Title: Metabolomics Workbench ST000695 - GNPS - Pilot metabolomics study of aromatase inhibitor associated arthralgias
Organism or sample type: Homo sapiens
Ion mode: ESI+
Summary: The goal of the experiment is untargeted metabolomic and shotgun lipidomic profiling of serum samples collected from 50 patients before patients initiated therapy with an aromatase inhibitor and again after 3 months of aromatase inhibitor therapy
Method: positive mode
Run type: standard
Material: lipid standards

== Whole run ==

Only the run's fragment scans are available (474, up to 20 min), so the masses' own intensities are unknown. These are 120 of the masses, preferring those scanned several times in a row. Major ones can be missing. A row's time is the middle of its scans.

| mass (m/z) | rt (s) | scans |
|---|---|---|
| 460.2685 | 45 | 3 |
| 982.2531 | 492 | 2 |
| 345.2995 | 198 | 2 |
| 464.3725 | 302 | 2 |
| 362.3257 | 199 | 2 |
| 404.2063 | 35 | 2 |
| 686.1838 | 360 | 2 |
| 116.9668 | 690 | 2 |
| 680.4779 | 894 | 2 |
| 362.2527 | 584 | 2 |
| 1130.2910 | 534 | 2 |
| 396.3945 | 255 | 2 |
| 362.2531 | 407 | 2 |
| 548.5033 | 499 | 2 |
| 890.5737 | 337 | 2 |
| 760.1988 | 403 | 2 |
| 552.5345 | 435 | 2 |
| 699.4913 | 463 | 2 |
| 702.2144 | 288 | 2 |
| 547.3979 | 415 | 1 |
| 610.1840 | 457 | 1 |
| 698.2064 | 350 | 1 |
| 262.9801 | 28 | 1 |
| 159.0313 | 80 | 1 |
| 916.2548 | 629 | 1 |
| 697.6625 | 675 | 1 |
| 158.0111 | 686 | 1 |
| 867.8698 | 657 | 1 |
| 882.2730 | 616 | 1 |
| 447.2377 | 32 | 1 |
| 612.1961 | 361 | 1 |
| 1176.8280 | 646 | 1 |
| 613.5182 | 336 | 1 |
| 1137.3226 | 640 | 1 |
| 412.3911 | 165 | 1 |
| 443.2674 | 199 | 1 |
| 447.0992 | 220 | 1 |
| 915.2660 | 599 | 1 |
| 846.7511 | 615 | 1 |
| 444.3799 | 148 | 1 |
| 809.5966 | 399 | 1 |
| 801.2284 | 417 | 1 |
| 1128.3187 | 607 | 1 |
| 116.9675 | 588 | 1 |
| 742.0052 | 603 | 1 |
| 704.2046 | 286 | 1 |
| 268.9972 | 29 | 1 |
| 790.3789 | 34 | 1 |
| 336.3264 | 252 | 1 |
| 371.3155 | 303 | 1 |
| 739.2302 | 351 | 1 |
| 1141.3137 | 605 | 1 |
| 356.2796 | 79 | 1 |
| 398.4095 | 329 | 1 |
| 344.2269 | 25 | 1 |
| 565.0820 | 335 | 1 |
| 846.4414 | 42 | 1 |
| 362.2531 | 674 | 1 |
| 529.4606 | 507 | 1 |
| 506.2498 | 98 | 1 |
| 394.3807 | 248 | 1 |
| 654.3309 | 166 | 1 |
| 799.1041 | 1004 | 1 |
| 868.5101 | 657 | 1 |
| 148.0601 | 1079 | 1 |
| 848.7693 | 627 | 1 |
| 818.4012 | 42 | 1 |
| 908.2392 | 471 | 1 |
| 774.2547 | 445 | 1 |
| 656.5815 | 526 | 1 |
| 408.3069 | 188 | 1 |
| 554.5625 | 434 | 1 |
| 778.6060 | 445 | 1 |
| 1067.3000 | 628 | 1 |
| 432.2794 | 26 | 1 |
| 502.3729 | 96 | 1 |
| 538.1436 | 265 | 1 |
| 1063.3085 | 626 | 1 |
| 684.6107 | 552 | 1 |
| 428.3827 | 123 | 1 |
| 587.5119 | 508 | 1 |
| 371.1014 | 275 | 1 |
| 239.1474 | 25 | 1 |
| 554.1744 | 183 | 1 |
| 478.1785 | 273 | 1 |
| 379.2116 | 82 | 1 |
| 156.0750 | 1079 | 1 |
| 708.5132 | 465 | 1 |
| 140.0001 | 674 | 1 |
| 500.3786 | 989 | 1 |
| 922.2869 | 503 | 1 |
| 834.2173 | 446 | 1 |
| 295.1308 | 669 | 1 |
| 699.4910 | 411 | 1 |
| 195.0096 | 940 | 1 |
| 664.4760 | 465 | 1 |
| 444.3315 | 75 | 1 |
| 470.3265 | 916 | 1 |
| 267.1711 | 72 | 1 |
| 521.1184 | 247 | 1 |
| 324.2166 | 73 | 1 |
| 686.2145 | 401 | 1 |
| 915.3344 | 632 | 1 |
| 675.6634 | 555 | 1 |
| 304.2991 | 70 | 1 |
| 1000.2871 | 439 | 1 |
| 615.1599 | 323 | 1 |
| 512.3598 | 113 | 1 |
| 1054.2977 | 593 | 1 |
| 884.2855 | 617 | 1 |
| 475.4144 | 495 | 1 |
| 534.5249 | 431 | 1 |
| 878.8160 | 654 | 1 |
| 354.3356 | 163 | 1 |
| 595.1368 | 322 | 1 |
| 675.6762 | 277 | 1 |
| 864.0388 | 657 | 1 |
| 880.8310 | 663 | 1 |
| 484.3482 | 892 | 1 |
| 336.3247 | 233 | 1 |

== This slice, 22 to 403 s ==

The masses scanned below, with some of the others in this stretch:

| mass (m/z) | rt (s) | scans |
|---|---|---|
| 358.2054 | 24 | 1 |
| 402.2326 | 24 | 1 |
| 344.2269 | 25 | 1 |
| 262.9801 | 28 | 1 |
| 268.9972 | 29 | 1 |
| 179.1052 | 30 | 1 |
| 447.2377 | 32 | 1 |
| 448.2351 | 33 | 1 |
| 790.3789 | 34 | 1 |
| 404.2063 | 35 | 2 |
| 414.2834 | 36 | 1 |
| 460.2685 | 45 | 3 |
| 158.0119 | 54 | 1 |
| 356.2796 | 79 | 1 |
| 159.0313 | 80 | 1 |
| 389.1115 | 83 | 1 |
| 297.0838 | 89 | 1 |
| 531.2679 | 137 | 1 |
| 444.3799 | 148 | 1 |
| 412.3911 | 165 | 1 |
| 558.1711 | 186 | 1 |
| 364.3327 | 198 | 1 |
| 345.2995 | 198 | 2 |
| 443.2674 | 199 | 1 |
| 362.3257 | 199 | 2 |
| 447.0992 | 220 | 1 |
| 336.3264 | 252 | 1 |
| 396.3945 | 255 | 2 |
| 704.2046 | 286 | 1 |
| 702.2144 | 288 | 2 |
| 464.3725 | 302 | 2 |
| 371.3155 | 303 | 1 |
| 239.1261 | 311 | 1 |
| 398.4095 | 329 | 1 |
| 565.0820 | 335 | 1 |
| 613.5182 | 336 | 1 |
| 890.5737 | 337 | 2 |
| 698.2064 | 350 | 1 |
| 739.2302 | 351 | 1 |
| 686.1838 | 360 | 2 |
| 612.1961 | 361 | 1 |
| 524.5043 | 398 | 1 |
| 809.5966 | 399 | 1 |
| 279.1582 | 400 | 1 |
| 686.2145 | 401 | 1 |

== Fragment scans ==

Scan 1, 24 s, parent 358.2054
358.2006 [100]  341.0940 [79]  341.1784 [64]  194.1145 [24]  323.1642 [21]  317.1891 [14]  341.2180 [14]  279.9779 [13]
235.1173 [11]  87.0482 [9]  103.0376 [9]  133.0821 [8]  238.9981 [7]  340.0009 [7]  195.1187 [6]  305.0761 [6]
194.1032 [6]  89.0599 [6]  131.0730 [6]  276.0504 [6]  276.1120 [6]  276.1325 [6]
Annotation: Neutral losses: NH3 to 341.1784. By mass alone: 89.0599 C4H9O2+.

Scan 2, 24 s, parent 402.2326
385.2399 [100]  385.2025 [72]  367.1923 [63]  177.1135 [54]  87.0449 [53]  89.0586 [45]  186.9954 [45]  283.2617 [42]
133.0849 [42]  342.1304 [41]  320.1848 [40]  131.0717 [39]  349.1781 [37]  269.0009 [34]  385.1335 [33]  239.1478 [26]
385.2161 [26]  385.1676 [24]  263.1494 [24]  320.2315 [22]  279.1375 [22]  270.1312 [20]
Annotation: By mass alone: 89.0586 C4H9O2+, 87.0449 C4H7O2+.

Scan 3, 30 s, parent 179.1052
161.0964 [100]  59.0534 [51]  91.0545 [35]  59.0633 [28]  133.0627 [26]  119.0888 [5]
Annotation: Neutral losses: C2H6O to 133.0627. By mass alone: 91.0545 C7H7+.

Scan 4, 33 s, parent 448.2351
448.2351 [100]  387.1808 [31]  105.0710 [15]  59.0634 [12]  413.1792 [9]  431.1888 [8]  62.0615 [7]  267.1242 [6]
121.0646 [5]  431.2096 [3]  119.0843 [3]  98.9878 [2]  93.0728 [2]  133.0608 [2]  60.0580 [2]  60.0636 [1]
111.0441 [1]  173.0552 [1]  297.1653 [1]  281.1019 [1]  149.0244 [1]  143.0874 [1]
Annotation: Neutral losses: NH3 to 431.2096. By mass alone: 105.0710 C8H9+.

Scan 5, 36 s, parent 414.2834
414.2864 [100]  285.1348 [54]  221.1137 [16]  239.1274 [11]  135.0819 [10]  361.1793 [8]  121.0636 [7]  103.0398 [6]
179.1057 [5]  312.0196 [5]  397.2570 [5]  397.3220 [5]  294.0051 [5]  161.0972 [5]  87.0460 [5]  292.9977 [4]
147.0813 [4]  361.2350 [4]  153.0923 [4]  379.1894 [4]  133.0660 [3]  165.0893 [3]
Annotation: Tentative composition C22H40NO6+.
Peak formulas, by exact mass:
- 103.0398 = C4H7O3+
- 121.0636 = C8H9O+
- 133.0660 = C9H9O+
- 147.0813 = C10H11O+
- 153.0923 = C9H13O2+
- 161.0972 = C11H13O+
- 179.1057 = C11H15O2+
- 239.1274 = C13H19O4+
- 285.1348 = C14H21O6+
- 361.2350 = C22H33O4+
- 397.2570 = C22H37O6+
- 414.2864 = C22H40NO6+ precursor

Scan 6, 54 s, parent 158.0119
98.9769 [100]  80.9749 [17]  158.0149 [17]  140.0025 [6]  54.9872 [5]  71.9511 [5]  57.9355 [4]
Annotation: Reads as inorganic or metal-containing ion.

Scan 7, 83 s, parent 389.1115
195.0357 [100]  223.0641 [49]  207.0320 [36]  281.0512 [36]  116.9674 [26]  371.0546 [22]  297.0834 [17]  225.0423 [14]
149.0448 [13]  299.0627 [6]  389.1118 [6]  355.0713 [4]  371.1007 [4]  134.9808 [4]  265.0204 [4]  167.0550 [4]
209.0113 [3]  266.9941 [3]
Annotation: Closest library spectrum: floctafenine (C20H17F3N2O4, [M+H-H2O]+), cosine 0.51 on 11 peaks; too weak to name it.

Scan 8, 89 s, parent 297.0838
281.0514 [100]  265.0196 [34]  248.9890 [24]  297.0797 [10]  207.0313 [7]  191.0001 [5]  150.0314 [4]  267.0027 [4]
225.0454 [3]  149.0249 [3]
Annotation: Reads as siloxane background ion.

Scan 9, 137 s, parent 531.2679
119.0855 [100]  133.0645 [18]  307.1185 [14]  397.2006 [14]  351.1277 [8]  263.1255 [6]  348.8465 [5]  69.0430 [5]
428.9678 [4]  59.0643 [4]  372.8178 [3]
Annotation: Candidate ion formulas, none certain: C26H40N2NaO8+ 0.14. By mass alone: 119.0855 C9H11+.

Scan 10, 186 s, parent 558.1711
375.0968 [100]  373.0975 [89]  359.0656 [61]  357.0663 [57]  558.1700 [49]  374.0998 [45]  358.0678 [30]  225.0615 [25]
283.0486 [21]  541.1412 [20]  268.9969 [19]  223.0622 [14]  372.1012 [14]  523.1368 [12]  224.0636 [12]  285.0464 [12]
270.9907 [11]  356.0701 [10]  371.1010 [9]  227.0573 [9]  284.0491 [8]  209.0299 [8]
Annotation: Candidate ion formulas, none certain: C26H28N3O11+ 0.32. Neutral losses: H2O + NH3 to 523.1368.

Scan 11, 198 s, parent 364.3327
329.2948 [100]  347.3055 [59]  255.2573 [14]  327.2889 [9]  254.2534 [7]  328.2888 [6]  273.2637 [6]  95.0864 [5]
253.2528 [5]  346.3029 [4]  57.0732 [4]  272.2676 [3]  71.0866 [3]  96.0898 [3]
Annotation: Tentative composition C20H44NO4+. The selected precursor is its M+2 isotope peak.

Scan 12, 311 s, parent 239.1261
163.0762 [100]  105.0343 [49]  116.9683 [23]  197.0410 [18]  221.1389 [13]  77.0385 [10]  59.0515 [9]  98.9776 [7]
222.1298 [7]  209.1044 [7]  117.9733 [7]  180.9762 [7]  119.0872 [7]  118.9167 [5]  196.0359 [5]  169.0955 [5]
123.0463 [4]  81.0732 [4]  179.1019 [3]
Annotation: Likely formula C13H18O4 ([M+H]+, ion C13H19O4+). Likely class: Benzene and substituted derivatives.
Peak formulas, by exact mass:
- 77.0385 = C6H5+
- 105.0343 = C7H5O+
- 163.0762 = C10H11O2+

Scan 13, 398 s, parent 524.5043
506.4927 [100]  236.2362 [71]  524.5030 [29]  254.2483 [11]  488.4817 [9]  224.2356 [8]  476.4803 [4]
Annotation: Probably Cer 33:1;O2, C33H65NO3, as [M+H]+.
Peak formulas, by exact mass:
- 224.2356 = C15H30N+
- 236.2362 = C16H30N+
- 254.2483 = C16H32NO+
- 476.4803 = C32H62NO+
- 488.4817 = C33H62NO+
- 506.4927 = C33H64NO2+
- 524.5030 = C33H66NO3+ precursor

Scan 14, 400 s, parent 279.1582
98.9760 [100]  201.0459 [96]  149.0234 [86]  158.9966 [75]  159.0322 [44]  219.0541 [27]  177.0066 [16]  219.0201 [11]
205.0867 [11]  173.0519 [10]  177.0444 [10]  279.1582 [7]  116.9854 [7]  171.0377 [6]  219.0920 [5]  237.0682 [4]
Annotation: Likely calcium adduct ion: CaC10H27N2O4+.

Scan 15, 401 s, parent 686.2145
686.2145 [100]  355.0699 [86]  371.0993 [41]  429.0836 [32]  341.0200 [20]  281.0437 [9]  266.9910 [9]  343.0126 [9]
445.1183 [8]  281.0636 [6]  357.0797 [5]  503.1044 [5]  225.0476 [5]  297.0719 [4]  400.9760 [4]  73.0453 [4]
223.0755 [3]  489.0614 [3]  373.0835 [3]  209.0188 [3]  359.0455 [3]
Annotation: Reads as siloxane background ion.

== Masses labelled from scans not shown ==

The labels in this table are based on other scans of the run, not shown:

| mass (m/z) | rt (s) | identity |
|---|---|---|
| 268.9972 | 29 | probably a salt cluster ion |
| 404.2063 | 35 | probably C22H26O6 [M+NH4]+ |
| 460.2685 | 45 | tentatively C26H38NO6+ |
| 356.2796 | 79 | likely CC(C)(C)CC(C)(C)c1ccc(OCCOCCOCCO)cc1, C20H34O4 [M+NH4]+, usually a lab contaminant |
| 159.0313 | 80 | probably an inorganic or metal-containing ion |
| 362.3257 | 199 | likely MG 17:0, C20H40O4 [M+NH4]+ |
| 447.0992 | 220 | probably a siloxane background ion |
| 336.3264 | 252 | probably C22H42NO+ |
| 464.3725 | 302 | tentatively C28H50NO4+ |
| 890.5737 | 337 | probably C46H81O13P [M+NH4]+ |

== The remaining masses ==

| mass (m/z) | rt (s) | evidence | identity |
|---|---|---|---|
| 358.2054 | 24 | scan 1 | not assigned |
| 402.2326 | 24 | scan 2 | not assigned |
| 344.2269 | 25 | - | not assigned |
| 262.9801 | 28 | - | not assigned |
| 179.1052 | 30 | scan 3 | not assigned |
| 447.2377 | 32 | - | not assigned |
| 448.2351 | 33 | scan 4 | not assigned |
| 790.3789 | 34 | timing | probably [2M+NH4]+ of the molecule that gives 404.2063 (C22H26O6) |
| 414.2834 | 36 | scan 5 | tentatively C22H40NO6+ |
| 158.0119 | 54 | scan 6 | probably an inorganic or metal-containing ion |
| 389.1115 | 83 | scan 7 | not assigned |
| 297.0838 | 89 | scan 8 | probably a siloxane background ion |
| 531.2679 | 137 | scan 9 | not assigned |
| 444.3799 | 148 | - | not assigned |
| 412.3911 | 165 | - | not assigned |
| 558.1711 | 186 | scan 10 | not assigned |
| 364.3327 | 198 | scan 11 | perhaps an isotope peak of C20H44NO4+ |
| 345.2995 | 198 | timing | probably [M+H]+ of the molecule that gives 362.3257 (likely MG 17:0) |
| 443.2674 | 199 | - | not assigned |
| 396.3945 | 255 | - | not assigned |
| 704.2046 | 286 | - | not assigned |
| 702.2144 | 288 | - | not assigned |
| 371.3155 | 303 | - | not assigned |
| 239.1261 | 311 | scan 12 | probably C13H18O4 [M+H]+ |
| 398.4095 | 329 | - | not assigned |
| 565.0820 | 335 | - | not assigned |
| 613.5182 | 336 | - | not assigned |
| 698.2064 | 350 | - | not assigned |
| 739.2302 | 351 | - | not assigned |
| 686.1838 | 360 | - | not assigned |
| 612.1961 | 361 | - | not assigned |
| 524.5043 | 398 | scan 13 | likely Cer 33:1;O2, C33H65NO3 [M+H]+ |
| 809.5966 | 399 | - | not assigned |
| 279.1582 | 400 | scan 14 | probably a calcium adduct ion |
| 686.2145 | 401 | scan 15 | probably a siloxane background ion |

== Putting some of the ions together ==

- At 35 s, 2 masses probably come from one molecule, C22H26O6: 404.2063 [M+NH4]+ and 790.3789 [2M+NH4]+.
- At 199 s, 2 masses probably come from one molecule, likely MG 17:0 (C20H40O4): 362.3257 [M+NH4]+ and 345.2995 [M+H]+.